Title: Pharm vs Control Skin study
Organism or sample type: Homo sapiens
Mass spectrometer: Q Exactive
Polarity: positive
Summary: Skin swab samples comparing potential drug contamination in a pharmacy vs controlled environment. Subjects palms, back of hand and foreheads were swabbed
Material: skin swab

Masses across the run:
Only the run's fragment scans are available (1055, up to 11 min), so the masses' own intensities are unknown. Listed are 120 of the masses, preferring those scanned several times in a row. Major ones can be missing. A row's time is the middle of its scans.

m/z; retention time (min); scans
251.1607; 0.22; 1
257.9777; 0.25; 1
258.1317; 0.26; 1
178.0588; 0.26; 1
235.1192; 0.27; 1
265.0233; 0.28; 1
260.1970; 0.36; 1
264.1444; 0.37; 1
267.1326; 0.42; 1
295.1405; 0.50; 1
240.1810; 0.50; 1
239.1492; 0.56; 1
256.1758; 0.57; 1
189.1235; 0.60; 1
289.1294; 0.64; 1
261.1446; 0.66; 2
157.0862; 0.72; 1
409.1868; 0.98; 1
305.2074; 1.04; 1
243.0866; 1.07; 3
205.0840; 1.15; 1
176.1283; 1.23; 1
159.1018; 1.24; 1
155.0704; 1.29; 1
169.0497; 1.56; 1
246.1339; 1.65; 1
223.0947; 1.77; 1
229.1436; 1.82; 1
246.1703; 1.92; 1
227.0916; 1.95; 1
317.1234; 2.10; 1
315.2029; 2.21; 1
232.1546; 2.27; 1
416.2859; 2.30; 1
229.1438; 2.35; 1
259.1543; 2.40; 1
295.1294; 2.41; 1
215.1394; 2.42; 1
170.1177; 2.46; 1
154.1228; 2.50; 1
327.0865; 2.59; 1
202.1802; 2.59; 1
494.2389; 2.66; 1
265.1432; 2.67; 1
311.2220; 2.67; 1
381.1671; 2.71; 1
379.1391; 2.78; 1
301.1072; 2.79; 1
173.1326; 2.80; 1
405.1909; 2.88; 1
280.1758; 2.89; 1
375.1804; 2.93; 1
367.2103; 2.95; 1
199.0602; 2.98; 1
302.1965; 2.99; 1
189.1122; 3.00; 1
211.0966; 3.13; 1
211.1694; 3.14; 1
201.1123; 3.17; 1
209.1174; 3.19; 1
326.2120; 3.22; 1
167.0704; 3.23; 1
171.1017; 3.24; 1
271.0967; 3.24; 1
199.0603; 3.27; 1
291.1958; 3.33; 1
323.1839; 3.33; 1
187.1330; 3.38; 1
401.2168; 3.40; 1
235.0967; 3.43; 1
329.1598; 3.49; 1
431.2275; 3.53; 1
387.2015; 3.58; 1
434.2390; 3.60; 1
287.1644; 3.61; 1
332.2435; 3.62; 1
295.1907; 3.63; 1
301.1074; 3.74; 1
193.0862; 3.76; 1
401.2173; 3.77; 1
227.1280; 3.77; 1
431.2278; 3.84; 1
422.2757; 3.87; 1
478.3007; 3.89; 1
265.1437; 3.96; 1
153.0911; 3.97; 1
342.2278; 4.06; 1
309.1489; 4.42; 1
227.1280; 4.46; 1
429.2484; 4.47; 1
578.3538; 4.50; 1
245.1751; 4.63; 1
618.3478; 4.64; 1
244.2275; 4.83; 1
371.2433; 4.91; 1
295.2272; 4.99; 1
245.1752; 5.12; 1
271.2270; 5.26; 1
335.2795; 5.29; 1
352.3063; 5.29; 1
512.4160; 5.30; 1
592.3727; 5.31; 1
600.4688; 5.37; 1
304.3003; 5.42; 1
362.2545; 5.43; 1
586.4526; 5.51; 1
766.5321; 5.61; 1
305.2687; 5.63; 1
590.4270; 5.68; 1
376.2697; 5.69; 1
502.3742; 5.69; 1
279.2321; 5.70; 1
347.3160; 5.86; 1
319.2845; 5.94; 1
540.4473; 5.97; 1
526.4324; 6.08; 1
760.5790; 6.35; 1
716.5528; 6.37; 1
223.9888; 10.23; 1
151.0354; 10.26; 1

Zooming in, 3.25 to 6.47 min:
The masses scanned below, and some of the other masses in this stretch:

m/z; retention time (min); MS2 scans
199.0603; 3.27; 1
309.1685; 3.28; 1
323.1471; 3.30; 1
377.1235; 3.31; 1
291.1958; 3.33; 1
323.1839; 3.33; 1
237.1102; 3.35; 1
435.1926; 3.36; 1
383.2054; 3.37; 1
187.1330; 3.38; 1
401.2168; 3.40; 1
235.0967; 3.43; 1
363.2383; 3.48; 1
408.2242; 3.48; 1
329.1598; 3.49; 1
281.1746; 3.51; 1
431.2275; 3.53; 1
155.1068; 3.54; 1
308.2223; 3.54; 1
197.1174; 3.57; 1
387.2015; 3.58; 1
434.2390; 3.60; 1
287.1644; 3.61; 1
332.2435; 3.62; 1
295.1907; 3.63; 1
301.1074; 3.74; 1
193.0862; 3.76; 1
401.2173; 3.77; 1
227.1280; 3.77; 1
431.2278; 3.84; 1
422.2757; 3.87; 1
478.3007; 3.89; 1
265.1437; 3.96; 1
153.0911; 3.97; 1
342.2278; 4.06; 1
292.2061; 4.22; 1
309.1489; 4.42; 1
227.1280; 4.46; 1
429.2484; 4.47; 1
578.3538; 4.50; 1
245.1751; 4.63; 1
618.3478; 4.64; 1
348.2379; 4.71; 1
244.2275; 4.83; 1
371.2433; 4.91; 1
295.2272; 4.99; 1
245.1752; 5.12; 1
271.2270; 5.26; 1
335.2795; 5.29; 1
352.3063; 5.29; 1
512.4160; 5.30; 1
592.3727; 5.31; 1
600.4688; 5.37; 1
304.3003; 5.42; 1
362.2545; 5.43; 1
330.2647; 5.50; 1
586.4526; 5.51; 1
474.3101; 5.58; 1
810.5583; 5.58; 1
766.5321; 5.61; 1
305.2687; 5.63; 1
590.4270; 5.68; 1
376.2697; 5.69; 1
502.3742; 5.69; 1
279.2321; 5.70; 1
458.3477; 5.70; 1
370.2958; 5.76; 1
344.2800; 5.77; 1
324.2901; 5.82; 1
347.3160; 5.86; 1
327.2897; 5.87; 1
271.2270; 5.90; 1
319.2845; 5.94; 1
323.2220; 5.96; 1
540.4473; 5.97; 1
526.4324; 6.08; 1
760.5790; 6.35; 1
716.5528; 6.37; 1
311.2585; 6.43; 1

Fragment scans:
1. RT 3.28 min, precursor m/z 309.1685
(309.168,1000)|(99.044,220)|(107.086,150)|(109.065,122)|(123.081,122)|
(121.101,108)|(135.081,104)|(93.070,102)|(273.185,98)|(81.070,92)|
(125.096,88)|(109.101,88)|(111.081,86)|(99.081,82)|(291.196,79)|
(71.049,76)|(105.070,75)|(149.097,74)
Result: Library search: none. No confident formula. Low-mass fragments fit 149.097 C10H13O+, 135.081 C9H11O+, 125.096 C8H13O+, 123.081 C8H11O+, 121.101 C9H13+, 111.081 C7H11O+, 109.101 C8H13+, 109.065 C7H9O+, 107.086 C8H11+, 105.070 C8H9+, 99.081 C6H11O+, 99.044 C5H7O2+, 93.070 C7H9+, 81.070 C6H9+, 71.049 C4H7O+.

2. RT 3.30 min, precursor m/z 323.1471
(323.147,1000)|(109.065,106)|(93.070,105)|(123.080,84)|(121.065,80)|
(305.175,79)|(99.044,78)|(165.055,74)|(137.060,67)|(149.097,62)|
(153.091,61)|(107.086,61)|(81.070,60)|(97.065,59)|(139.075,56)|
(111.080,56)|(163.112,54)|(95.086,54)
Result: C15H24NaO6+; most likely C15H24O6 as [M+Na]+. No structure assigned.
Assigned peaks: m/z 81.070 C6H9+ | m/z 93.070 C7H9+ | m/z 95.086 C7H11+ | m/z 97.065 C6H9O+ | m/z 99.044 C5H7O2+ | m/z 107.086 C8H11+ | m/z 109.065 C7H9O+ | m/z 111.080 C7H11O+ | m/z 121.065 C8H9O+ | m/z 123.080 C8H11O+ | m/z 137.060 C8H9O2+ | m/z 139.075 C8H11O2+ | m/z 149.097 C10H13O+ | m/z 153.091 C9H13O2+ | m/z 163.112 C11H15O+ | m/z 165.055 C9H9O3+ | m/z 323.147 precursor

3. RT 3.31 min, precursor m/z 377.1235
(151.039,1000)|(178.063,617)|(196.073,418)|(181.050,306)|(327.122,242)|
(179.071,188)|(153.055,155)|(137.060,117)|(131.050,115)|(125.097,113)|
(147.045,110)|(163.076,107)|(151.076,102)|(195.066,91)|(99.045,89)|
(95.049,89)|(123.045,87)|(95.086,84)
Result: C19H21O8+; most likely C19H20O8 as [M+H]+. No structure assigned.
Assigned peaks: m/z 95.049 C6H7O+ | m/z 95.086 C7H11+ | m/z 99.045 C5H7O2+ | m/z 123.045 C7H7O2+ | m/z 125.097 C8H13O+ | m/z 131.050 C9H7O+ | m/z 137.060 C8H9O2+ | m/z 147.045 C9H7O2+ | m/z 151.039 C8H7O3+ | m/z 151.076 C9H11O2+ | m/z 153.055 C8H9O3+ | m/z 163.076 C10H11O2+ | m/z 178.063 C10H10O3+• | m/z 179.071 C10H11O3+ | m/z 181.050 C9H9O4+ | m/z 195.066 C10H11O4+ | m/z 196.073 C10H12O4+•

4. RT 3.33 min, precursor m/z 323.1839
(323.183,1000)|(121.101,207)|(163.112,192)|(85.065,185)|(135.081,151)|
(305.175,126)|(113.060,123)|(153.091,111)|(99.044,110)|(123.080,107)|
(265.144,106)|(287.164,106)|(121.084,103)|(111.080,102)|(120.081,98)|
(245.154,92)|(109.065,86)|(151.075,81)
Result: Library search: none. No confident formula. Low-mass fragments fit 163.112 C11H15O+, 153.091 C9H13O2+, 135.081 C9H11O+, 123.080 C8H11O+, 121.101 C9H13+, 120.081 C8H10N+, 113.060 C6H9O2+, 111.080 C7H11O+, 109.065 C7H9O+, 99.044 C5H7O2+, 85.065 C5H9O+.

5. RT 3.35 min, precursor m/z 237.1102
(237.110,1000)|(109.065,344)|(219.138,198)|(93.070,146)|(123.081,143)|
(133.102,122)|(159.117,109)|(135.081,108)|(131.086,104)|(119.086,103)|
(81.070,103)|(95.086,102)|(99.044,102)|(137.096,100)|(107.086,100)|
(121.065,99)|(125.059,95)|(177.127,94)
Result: C11H18NaO4+; most likely C11H18O4 as [M+Na]+. No structure assigned. This scan alone may not settle the call.
Assigned peaks: m/z 81.070 C6H9+ | m/z 93.070 C7H9+ | m/z 95.086 C7H11+ | m/z 99.044 C5H7O2+ | m/z 107.086 C8H11+ | m/z 109.065 C7H9O+ | m/z 119.086 C9H11+ | m/z 121.065 C8H9O+ | m/z 123.081 C8H11O+ | m/z 125.059 C7H9O2+ | m/z 131.086 C10H11+ | m/z 133.102 C10H13+ | m/z 135.081 C9H11O+ | m/z 137.096 C9H13O+ | m/z 237.110 precursor

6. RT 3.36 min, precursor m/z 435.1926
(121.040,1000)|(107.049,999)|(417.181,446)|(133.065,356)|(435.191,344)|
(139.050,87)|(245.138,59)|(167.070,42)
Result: Tentative composition C25H27N2O5+.
Assigned peaks: m/z 107.049 C7H7O+ | m/z 121.040 C6H5N2O+ | m/z 133.065 C9H9O+ | m/z 139.050 C6H7N2O2+ | m/z 167.070 C9H11O3+ | m/z 417.181 C25H25N2O4+ loss of H2O | m/z 435.191 precursor

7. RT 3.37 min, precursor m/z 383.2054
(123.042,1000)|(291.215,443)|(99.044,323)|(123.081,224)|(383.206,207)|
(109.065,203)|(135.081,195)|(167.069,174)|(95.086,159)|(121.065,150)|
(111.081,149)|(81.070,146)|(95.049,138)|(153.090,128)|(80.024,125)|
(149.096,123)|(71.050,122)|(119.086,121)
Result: Tentative composition C18H32NaO7+. This spectrum alone may not be enough to confirm it.
Chance of each structure for C18H32O7 [M+Na]+: Tributyl citrate, CCCCOC(=O)CC(O)(CC(=O)OCCCC)C(=O)OCCCC 0.43 | not listed 0.57
Assigned peaks: m/z 71.050 C4H7O+ | m/z 81.070 C6H9+ | m/z 95.049 C6H7O+ | m/z 95.086 C7H11+ | m/z 99.044 C5H7O2+ | m/z 109.065 C7H9O+ | m/z 111.081 C7H11O+ | m/z 119.086 C9H11+ | m/z 121.065 C8H9O+ | m/z 123.042 C5H8NaO2+ | m/z 123.081 C8H11O+ | m/z 135.081 C9H11O+ | m/z 149.096 C10H13O+ | m/z 153.090 C9H13O2+ | m/z 167.069 C7H12NaO3+ | m/z 383.206 precursor

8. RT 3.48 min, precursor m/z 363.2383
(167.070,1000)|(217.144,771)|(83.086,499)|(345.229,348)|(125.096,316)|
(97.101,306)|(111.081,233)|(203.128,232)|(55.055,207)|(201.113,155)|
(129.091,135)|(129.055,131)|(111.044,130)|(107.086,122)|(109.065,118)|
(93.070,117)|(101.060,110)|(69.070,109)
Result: C18H35O7+; most likely C18H34O7 as [M+H]+. No structure assigned.
Assigned peaks: m/z 55.055 C4H7+ | m/z 69.070 C5H9+ | m/z 83.086 C6H11+ | m/z 93.070 C7H9+ | m/z 97.101 C7H13+ | m/z 101.060 C5H9O2+ | m/z 107.086 C8H11+ | m/z 109.065 C7H9O+ | m/z 111.044 C6H7O2+ | m/z 111.081 C7H11O+ | m/z 125.096 C8H13O+ | m/z 129.055 C6H9O3+ | m/z 129.091 C7H13O2+ | m/z 167.070 C9H11O3+ | m/z 201.113 C10H17O4+ | m/z 203.128 C10H19O4+ | m/z 217.144 C11H21O4+

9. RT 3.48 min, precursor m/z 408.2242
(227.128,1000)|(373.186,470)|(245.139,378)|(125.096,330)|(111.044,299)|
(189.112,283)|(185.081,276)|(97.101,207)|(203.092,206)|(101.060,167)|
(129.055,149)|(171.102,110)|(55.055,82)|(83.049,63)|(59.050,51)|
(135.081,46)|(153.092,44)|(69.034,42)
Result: Tentative composition C18H34NO9+.
Assigned peaks: m/z 55.055 C4H7+ | m/z 59.050 C3H7O+ | m/z 69.034 C4H5O+ | m/z 83.049 C5H7O+ | m/z 97.101 C7H13+ | m/z 101.060 C5H9O2+ | m/z 111.044 C6H7O2+ | m/z 125.096 C8H13O+ | m/z 129.055 C6H9O3+ | m/z 135.081 C9H11O+ | m/z 153.092 C9H13O2+ | m/z 171.102 C9H15O3+ | m/z 185.081 C9H13O4+ | m/z 189.112 C9H17O4+ | m/z 203.092 C9H15O5+ | m/z 227.128 C12H19O4+ | m/z 245.139 C12H21O5+ | m/z 373.186 C18H29O8+ loss of H2O + NH3

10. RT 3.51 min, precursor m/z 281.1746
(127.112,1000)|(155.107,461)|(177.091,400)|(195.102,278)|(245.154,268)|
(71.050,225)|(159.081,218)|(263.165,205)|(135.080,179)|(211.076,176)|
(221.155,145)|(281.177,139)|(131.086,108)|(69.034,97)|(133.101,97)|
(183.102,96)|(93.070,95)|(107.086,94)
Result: Ion formula C16H25O4+; adduct and structure open.
Assigned peaks: m/z 69.034 C4H5O+ | m/z 71.050 C4H7O+ | m/z 93.070 C7H9+ | m/z 107.086 C8H11+ | m/z 127.112 C8H15O+ | m/z 131.086 C10H11+ | m/z 133.101 C10H13+ | m/z 135.080 C9H11O+ | m/z 155.107 C9H15O2+ | m/z 177.091 C11H13O2+ | m/z 183.102 C10H15O3+ loss of C6H10O | m/z 195.102 C11H15O3+ loss of C5H10O | m/z 221.155 C14H21O2+ loss of C2H4O2 | m/z 245.154 C16H21O2+ loss of 2 H2O | m/z 263.165 C16H23O3+ loss of H2O | m/z 281.177 precursor

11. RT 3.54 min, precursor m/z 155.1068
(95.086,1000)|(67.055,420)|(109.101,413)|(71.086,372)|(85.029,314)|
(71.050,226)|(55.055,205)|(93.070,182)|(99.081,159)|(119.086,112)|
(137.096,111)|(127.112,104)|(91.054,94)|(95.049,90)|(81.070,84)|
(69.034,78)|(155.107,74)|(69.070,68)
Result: Ion formula C9H15O2+; adduct and structure open.
Assigned peaks: m/z 55.055 C4H7+ | m/z 67.055 C5H7+ loss of C4H8O2 | m/z 69.034 C4H5O+ loss of C5H10O | m/z 69.070 C5H9+ loss of C4H6O2 | m/z 71.050 C4H7O+ loss of C5H8O | m/z 71.086 C5H11+ loss of C4H4O2 | m/z 81.070 C6H9+ loss of C3H6O2 | m/z 85.029 C4H5O2+ loss of C5H10 | m/z 91.054 C7H7+ | m/z 93.070 C7H9+ loss of C2H6O2 | m/z 95.049 C6H7O+ loss of C3H8O | m/z 95.086 C7H11+ loss of C2H4O2 | m/z 99.081 C6H11O+ loss of C3H4O | m/z 109.101 C8H13+ loss of CH2O2 | m/z 119.086 C9H11+ loss of 2 H2O | m/z 127.112 C8H15O+ loss of CO | m/z 137.096 C9H13O+ loss of H2O | m/z 155.107 precursor

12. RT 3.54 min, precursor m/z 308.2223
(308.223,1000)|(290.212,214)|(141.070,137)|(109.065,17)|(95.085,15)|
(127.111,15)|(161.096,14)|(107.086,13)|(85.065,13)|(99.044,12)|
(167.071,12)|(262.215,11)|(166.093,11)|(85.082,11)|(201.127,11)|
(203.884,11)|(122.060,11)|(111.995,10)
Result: C18H30NO3+; most likely C18H29NO3 as [M+H]+. No structure assigned.
Chance of each structure for C18H29NO3 [M+H]+: O=C(O)CC1(CN2CC3(CCCCC3)CC2=O)CCCCC1 0.25 | 12-(4-hydroxyanilino)dodecanoic acid, O=C(O)CCCCCCCCCCCNc1ccc(O)cc1 0.07 | CCC(=O)CCC=CCCC=CC=CC(=O)NCC(C)(C)O 0.03 | CCCCCCCCCCCNc1cc(C(=O)O)ccc1O 0.03 | not listed 0.62
Assigned peaks: m/z 85.065 C5H9O+ | m/z 95.085 C7H11+ | m/z 99.044 C5H7O2+ | m/z 107.086 C8H11+ | m/z 109.065 C7H9O+ | m/z 122.060 C7H8NO+ | m/z 127.111 C8H15O+ | m/z 141.070 C11H9+ | m/z 161.096 C11H13O+ | m/z 167.071 C9H11O3+ | m/z 290.212 C18H28NO2+ loss of H2O | m/z 308.223 precursor

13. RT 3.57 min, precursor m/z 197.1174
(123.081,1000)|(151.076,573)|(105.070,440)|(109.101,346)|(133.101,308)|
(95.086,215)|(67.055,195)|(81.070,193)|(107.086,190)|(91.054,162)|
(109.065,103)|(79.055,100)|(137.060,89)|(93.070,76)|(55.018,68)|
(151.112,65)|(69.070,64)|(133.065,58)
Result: Ion formula C11H17O3+; adduct and structure open.
Assigned peaks: m/z 55.018 C3H3O+ | m/z 67.055 C5H7+ | m/z 69.070 C5H9+ | m/z 79.055 C6H7+ | m/z 81.070 C6H9+ | m/z 91.054 C7H7+ | m/z 93.070 C7H9+ | m/z 95.086 C7H11+ | m/z 105.070 C8H9+ loss of C3H8O3 | m/z 107.086 C8H11+ loss of C3H6O3 | m/z 109.065 C7H9O+ loss of C4H8O2 | m/z 109.101 C8H13+ loss of C3H4O3 | m/z 123.081 C8H11O+ loss of C3H6O2 | m/z 133.065 C9H9O+ | m/z 133.101 C10H13+ loss of CH2O2 + H2O | m/z 137.060 C8H9O2+ loss of C3H8O | m/z 151.076 C9H11O2+ loss of C2H6O | m/z 151.112 C10H15O+ loss of CH2O2

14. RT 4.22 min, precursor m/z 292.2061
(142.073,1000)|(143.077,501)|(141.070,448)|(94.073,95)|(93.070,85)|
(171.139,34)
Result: Ion formula C21H26N+; adduct and structure open. This scan alone may not settle the call. Some main peaks are unassigned, so the spectrum may be mixed.

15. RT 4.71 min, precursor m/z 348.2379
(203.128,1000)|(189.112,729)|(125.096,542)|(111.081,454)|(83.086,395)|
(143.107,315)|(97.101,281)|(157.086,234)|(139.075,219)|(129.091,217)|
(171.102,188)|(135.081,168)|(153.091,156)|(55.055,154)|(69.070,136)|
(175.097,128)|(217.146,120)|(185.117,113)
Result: C17H34NO6+; most likely C17H30O6 as [M+NH4]+. No structure assigned.
Chance of each structure for C17H30O6 [M+NH4]+: O=C(O)CCCCCCCOC(=O)CCCCCCCC(=O)O (in silico) 0.11 | not listed 0.89
Assigned peaks: m/z 55.055 C4H7+ | m/z 69.070 C5H9+ | m/z 83.086 C6H11+ | m/z 97.101 C7H13+ | m/z 111.081 C7H11O+ | m/z 125.096 C8H13O+ | m/z 129.091 C7H13O2+ | m/z 135.081 C9H11O+ | m/z 139.075 C8H11O2+ | m/z 143.107 C8H15O2+ | m/z 153.091 C9H13O2+ | m/z 157.086 C8H13O3+ | m/z 171.102 C9H15O3+ | m/z 175.097 C8H15O4+ | m/z 185.117 C10H17O3+ | m/z 189.112 C9H17O4+ | m/z 203.128 C10H19O4+ | m/z 217.146 C14H19NO+•

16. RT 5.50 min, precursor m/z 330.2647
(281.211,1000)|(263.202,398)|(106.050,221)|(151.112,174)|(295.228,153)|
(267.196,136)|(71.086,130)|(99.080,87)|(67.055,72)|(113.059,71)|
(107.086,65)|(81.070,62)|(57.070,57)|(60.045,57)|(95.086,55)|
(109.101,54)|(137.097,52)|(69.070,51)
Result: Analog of Ser-C16:0 (CCCCCCCCCCCCCCCC(=O)NC(CO)C(=O)O); mass difference -14.0157, -CH2. That gives C18H35NO4 ([M+H]+). The scaffold is a hypothesis.
Assigned peaks: m/z 67.055 C5H7+ | m/z 69.070 C5H9+ | m/z 71.086 C5H11+ | m/z 81.070 C6H9+ | m/z 95.086 C7H11+ | m/z 99.080 C6H11O+ | m/z 106.050 C3H8NO3+ | m/z 107.086 C8H11+ | m/z 109.101 C8H13+ | m/z 113.059 C6H9O2+ | m/z 137.097 C9H13O+ | m/z 151.112 C10H15O+ | m/z 263.202 C17H27O2+ | m/z 267.196 C16H27O3+ | m/z 281.211 C17H29O3+ | m/z 295.228 C18H31O3+ loss of H2O + NH3

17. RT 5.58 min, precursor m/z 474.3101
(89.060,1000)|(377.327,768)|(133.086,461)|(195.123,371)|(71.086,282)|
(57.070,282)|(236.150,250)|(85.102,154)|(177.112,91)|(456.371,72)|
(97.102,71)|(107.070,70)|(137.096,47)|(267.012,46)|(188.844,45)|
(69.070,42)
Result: Ion formula C21H48NO8S+; adduct and structure open. Likely class: Organic sulfuric acids and derivatives.
Assigned peaks: m/z 57.070 C4H9+ | m/z 69.070 C5H9+ | m/z 71.086 C5H11+ | m/z 85.102 C6H13+ | m/z 89.060 C4H9O2+ | m/z 97.102 C7H13+ | m/z 107.070 C4H11O3+ | m/z 133.086 C6H13O3+ | m/z 137.096 C9H13O+ | m/z 177.112 C8H17O4+ | m/z 195.123 C8H19O5+ | m/z 236.150 C10H22NO5+ | m/z 377.327 C21H45O5+ loss of H3NO3S

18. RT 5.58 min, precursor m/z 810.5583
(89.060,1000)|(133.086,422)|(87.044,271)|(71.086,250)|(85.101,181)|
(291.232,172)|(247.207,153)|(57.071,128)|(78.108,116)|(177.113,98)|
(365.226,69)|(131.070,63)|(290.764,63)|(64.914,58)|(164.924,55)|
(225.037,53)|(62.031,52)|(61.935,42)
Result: C41H80NO14+; most likely C41H76O14 as [M+NH4]+. No structure assigned.
Chance of each structure for C41H76O14 [M+NH4]+: CCCCCCCCCc1ccc(OCCOCCOCCOCCOCCOCCOCCOCCOCCOCCOCCOCCOCCO)cc1 0.44 | CCCCCC(C)(CC)c1ccc(OCCOCCOCCOCCOCCOCCOCCOCCOCCOCCOCCOCCOCCO)cc1 0.04 | CCCCCCC(C)(C)c1ccc(OCCOCCOCCOCCOCCOCCOCCOCCOCCOCCOCCOCCOCCO)cc1 0.04 | CCC(C)CCC(CC)c1ccc(OCCOCCOCCOCCOCCOCCOCCOCCOCCOCCOCCOCCOCCO)cc1 0.03 | not listed 0.45
Assigned peaks: m/z 57.071 C4H9+ | m/z 71.086 C5H11+ | m/z 85.101 C6H13+ | m/z 87.044 C4H7O2+ | m/z 89.060 C4H9O2+ | m/z 131.070 C6H11O3+ | m/z 133.086 C6H13O3+ | m/z 177.113 C8H17O4+ | m/z 247.207 C17H27O+ | m/z 291.232 C19H31O2+ | m/z 365.226 C28H29+

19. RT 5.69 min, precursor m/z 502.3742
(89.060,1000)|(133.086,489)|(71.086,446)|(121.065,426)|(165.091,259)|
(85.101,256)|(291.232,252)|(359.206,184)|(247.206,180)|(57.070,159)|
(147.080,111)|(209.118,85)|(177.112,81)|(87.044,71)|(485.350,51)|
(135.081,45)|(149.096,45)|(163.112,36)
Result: Ion formula C27H52NO7+; adduct and structure open.
Assigned peaks: m/z 57.070 C4H9+ | m/z 71.086 C5H11+ | m/z 85.101 C6H13+ | m/z 87.044 C4H7O2+ | m/z 121.065 C8H9O+ | m/z 135.081 C9H11O+ | m/z 147.080 C10H11O+ | m/z 149.096 C10H13O+ | m/z 165.091 C10H13O2+ | m/z 209.118 C12H17O3+ | m/z 247.206 C17H27O+ | m/z 359.206 C18H31O7+

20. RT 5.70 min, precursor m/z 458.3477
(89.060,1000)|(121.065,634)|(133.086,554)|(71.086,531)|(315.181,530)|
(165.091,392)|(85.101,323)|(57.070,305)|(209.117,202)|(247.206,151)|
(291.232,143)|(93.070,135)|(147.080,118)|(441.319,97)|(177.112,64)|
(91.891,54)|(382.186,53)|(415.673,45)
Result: Ion formula C25H48NO6+; adduct and structure open.
Assigned peaks: m/z 57.070 C4H9+ | m/z 71.086 C5H11+ | m/z 85.101 C6H13+ | m/z 93.070 C7H9+ | m/z 121.065 C8H9O+ | m/z 147.080 C10H11O+ | m/z 165.091 C10H13O2+ | m/z 209.117 C12H17O3+ | m/z 247.206 C17H27O+ | m/z 315.181 C16H27O6+

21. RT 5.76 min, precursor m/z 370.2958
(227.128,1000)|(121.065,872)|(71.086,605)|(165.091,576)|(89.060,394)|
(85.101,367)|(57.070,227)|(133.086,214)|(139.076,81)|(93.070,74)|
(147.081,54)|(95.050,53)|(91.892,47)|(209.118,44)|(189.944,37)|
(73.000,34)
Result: C21H40NO4+; most likely C21H36O4 as [M+NH4]+. No structure assigned.
Chance of each structure for C21H36O4 [M+NH4]+: CCCCCCC(C)(C)c1ccc(OCCOCCOCCO)cc1 0.29 | not listed 0.71
Assigned peaks: m/z 57.070 C4H9+ | m/z 71.086 C5H11+ | m/z 85.101 C6H13+ | m/z 93.070 C7H9+ | m/z 95.050 C6H7O+ | m/z 121.065 C8H9O+ | m/z 139.076 C8H11O2+ | m/z 147.081 C10H11O+ | m/z 165.091 C10H13O2+ | m/z 227.128 C12H19O4+

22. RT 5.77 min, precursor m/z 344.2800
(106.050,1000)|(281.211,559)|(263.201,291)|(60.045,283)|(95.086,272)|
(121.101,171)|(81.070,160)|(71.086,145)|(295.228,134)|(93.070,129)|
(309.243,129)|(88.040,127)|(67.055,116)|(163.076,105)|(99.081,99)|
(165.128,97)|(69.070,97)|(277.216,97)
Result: Tentative: Ser-C16:0 (C19H37NO4, [M+H]+), CCCCCCCCCCCCCCCC(=O)NC(CO)C(=O)O, or a close isomer. Chain, branch and double-bond positions are not determined.
Assigned peaks: m/z 81.070 C6H9+ | m/z 88.040 C3H6NO2+ | m/z 93.070 C7H9+ | m/z 95.086 C7H11+ | m/z 99.081 C6H11O+ | m/z 106.050 C3H8NO3+ | m/z 121.101 C9H13+ | m/z 165.128 C11H17O+ | m/z 263.201 C17H27O2+ | m/z 281.211 C17H29O3+ | m/z 309.243 C19H33O3+ loss of H2O + NH3

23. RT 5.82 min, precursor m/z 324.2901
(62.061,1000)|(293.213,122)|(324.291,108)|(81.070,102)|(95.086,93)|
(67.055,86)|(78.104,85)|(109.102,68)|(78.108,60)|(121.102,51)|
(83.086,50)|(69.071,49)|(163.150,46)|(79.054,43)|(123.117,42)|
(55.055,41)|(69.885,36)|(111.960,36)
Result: NAE 18:2, C20H37NO2, [M+H]+; N-acylethanolamine by its class-specific fragments.
Assigned peaks: m/z 55.055 C4H7+ | m/z 62.061 C2H8NO+ | m/z 67.055 C5H7+ | m/z 69.071 C5H9+ | m/z 79.054 C6H7+ | m/z 81.070 C6H9+ | m/z 83.086 C6H11+ | m/z 95.086 C7H11+ | m/z 109.102 C8H13+ | m/z 121.102 C9H13+ | m/z 123.117 C9H15+ | m/z 324.291 precursor

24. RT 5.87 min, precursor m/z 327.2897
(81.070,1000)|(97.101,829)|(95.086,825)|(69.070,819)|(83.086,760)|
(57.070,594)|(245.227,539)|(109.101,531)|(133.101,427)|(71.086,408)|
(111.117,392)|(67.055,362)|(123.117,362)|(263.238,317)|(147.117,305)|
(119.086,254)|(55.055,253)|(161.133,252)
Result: Ion formula C20H39O3+; adduct and structure open.
Assigned peaks: m/z 55.055 C4H7+ | m/z 57.070 C4H9+ | m/z 67.055 C5H7+ | m/z 69.070 C5H9+ | m/z 71.086 C5H11+ | m/z 81.070 C6H9+ | m/z 83.086 C6H11+ | m/z 95.086 C7H11+ | m/z 97.101 C7H13+ | m/z 109.101 C8H13+ | m/z 111.117 C8H15+ | m/z 119.086 C9H11+ | m/z 123.117 C9H15+ | m/z 133.101 C10H13+ | m/z 147.117 C11H15+ | m/z 161.133 C12H17+ | m/z 245.227 C18H29+ | m/z 263.238 C18H31O+

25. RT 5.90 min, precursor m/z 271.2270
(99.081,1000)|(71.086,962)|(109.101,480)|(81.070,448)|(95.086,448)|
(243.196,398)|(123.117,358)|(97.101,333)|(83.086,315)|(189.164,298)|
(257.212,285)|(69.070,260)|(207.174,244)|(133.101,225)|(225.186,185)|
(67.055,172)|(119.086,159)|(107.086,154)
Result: C16H31O3+; most likely C16H30O3 as [M+H]+. No structure assigned.
Chance of each structure for C16H30O3 [M+H]+: ethyl 9-oxotetradecanoate, CCCCCC(=O)CCCCCCCC(=O)OCC 0.49 | not listed 0.51
Assigned peaks: m/z 67.055 C5H7+ | m/z 69.070 C5H9+ | m/z 71.086 C5H11+ | m/z 81.070 C6H9+ | m/z 83.086 C6H11+ | m/z 95.086 C7H11+ | m/z 97.101 C7H13+ | m/z 99.081 C6H11O+ | m/z 107.086 C8H11+ | m/z 109.101 C8H13+ | m/z 119.086 C9H11+ | m/z 123.117 C9H15+ | m/z 133.101 C10H13+ | m/z 189.164 C14H21+ | m/z 207.174 C14H23O+ | m/z 225.186 C14H25O2+ loss of C2H6O | m/z 243.196 C14H27O3+ loss of C2H4 | m/z 257.212 C15H29O3+ loss of CH2

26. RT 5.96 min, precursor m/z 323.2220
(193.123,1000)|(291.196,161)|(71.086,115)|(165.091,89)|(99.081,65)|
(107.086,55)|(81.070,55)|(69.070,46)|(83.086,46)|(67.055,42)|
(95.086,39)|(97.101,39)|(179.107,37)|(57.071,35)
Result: Ion formula C19H31O4+; adduct and structure open.
Assigned peaks: m/z 67.055 C5H7+ | m/z 69.070 C5H9+ | m/z 71.086 C5H11+ | m/z 81.070 C6H9+ | m/z 83.086 C6H11+ | m/z 99.081 C6H11O+ | m/z 107.086 C8H11+ | m/z 165.091 C10H13O2+ | m/z 193.123 C12H17O2+ | m/z 291.196 C18H27O3+ loss of CH4O

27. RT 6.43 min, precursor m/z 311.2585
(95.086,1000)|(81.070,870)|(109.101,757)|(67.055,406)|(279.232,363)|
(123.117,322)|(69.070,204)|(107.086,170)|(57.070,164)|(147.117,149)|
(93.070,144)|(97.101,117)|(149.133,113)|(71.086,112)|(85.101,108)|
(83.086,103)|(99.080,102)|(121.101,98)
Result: Ion formula C19H35O3+; adduct and structure open. Likely class: Fatty Acyls.
Assigned peaks: m/z 57.070 C4H9+ | m/z 67.055 C5H7+ | m/z 69.070 C5H9+ | m/z 71.086 C5H11+ | m/z 81.070 C6H9+ | m/z 83.086 C6H11+ | m/z 85.101 C6H13+ | m/z 93.070 C7H9+ | m/z 95.086 C7H11+ | m/z 97.101 C7H13+ | m/z 99.080 C6H11O+ | m/z 107.086 C8H11+ | m/z 109.101 C8H13+ | m/z 121.101 C9H13+ | m/z 123.117 C9H15+ | m/z 147.117 C11H15+ | m/z 149.133 C11H17+ | m/z 279.232 C18H31O2+ loss of CH4O

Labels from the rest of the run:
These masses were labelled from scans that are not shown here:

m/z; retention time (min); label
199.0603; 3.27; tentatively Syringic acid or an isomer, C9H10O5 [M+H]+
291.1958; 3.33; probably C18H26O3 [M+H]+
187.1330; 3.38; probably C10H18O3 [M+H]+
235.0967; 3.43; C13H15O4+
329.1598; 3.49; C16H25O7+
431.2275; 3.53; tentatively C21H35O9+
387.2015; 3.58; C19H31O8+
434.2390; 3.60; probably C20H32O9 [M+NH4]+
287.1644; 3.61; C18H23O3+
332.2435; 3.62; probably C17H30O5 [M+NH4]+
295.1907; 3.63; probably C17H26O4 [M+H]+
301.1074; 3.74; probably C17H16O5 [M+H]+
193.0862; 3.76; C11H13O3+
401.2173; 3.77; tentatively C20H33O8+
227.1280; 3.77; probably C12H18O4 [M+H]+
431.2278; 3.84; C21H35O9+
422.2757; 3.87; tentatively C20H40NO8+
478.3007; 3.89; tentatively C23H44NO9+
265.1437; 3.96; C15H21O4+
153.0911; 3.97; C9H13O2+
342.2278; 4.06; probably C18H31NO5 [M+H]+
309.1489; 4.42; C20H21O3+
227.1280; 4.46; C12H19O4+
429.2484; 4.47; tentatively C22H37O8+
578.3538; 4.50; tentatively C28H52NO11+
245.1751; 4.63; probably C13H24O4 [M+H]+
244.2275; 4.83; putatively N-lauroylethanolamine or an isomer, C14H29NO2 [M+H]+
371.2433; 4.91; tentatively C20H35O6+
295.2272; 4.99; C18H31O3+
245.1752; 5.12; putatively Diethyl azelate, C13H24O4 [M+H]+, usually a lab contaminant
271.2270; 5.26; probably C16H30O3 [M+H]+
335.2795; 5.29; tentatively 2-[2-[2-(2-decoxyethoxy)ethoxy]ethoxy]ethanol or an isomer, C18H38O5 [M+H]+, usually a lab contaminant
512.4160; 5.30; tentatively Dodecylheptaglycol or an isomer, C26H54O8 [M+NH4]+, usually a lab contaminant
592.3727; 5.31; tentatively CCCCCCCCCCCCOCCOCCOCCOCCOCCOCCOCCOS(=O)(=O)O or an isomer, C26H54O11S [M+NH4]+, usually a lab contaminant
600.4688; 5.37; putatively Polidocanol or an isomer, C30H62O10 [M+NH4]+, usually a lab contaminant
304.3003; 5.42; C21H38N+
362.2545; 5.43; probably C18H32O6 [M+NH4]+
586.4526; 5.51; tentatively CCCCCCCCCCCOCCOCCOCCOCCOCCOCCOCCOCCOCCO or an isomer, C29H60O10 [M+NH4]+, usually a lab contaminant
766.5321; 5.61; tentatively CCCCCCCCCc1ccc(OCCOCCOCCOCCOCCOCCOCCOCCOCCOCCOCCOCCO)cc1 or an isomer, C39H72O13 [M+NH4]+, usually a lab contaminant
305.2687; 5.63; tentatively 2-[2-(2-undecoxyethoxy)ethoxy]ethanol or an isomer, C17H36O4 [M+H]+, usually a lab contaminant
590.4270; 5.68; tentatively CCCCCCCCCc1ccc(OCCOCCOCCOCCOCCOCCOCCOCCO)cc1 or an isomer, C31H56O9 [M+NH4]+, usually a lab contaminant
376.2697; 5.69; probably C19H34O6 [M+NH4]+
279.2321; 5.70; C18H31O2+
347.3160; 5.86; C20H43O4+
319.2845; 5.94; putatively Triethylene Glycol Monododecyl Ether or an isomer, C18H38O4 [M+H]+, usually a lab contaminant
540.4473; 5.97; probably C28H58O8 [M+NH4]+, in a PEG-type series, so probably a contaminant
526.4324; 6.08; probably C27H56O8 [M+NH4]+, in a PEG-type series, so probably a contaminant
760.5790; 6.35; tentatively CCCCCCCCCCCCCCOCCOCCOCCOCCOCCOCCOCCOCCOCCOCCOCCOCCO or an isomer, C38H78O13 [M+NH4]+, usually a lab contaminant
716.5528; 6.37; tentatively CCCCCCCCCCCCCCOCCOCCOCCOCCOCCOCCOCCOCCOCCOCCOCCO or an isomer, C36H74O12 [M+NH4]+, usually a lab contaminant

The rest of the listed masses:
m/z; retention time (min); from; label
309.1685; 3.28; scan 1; unknown
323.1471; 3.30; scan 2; probably C15H24O6 [M+Na]+
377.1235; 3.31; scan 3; probably C19H20O8 [M+H]+
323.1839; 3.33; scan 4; unknown
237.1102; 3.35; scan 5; probably C11H18O4 [M+Na]+
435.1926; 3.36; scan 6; tentatively C25H27N2O5+
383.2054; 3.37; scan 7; tentatively C18H32NaO7+
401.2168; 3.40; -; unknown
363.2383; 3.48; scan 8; probably C18H34O7 [M+H]+
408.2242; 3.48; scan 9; tentatively C18H34NO9+
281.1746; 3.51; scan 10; C16H25O4+
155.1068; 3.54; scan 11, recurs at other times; C9H15O2+ (perhaps background, or a peak's tail)
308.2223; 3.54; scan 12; probably C18H29NO3 [M+H]+
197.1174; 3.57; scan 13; C11H17O3+
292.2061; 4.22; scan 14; probably C21H26N+ (the spectrum may be mixed)
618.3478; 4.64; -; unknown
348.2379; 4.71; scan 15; probably C17H30O6 [M+NH4]+
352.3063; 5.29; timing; probably [M+NH4]+ of the molecule that gives 335.2795 (C18H38O5), usually a lab contaminant
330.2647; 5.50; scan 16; probably C18H35NO4 [M+H]+
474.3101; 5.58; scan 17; C21H48NO8S+
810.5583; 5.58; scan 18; probably C41H76O14 [M+NH4]+
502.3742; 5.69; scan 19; C27H52NO7+, in a PEG-type series, so probably a contaminant
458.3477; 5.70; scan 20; C25H48NO6+, in a PEG-type series, so probably a contaminant
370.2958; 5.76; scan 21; probably C21H36O4 [M+NH4]+, in a PEG-type series, so probably a contaminant
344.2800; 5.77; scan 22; tentatively Ser-C16:0 or an isomer, C19H37NO4 [M+H]+
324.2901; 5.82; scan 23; NAE 18:2, C20H37NO2 [M+H]+
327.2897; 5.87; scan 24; C20H39O3+
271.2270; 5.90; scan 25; probably C16H30O3 [M+H]+
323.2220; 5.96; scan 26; C19H31O4+
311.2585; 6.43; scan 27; C19H35O3+

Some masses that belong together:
- At 5.29 min, 2 masses probably come from one molecule, tentatively 2-[2-[2-(2-decoxyethoxy)ethoxy]ethoxy]ethanol or an isomer (C18H38O5), usually a lab contaminant: 335.2795 [M+H]+ and 352.3063 [M+NH4]+.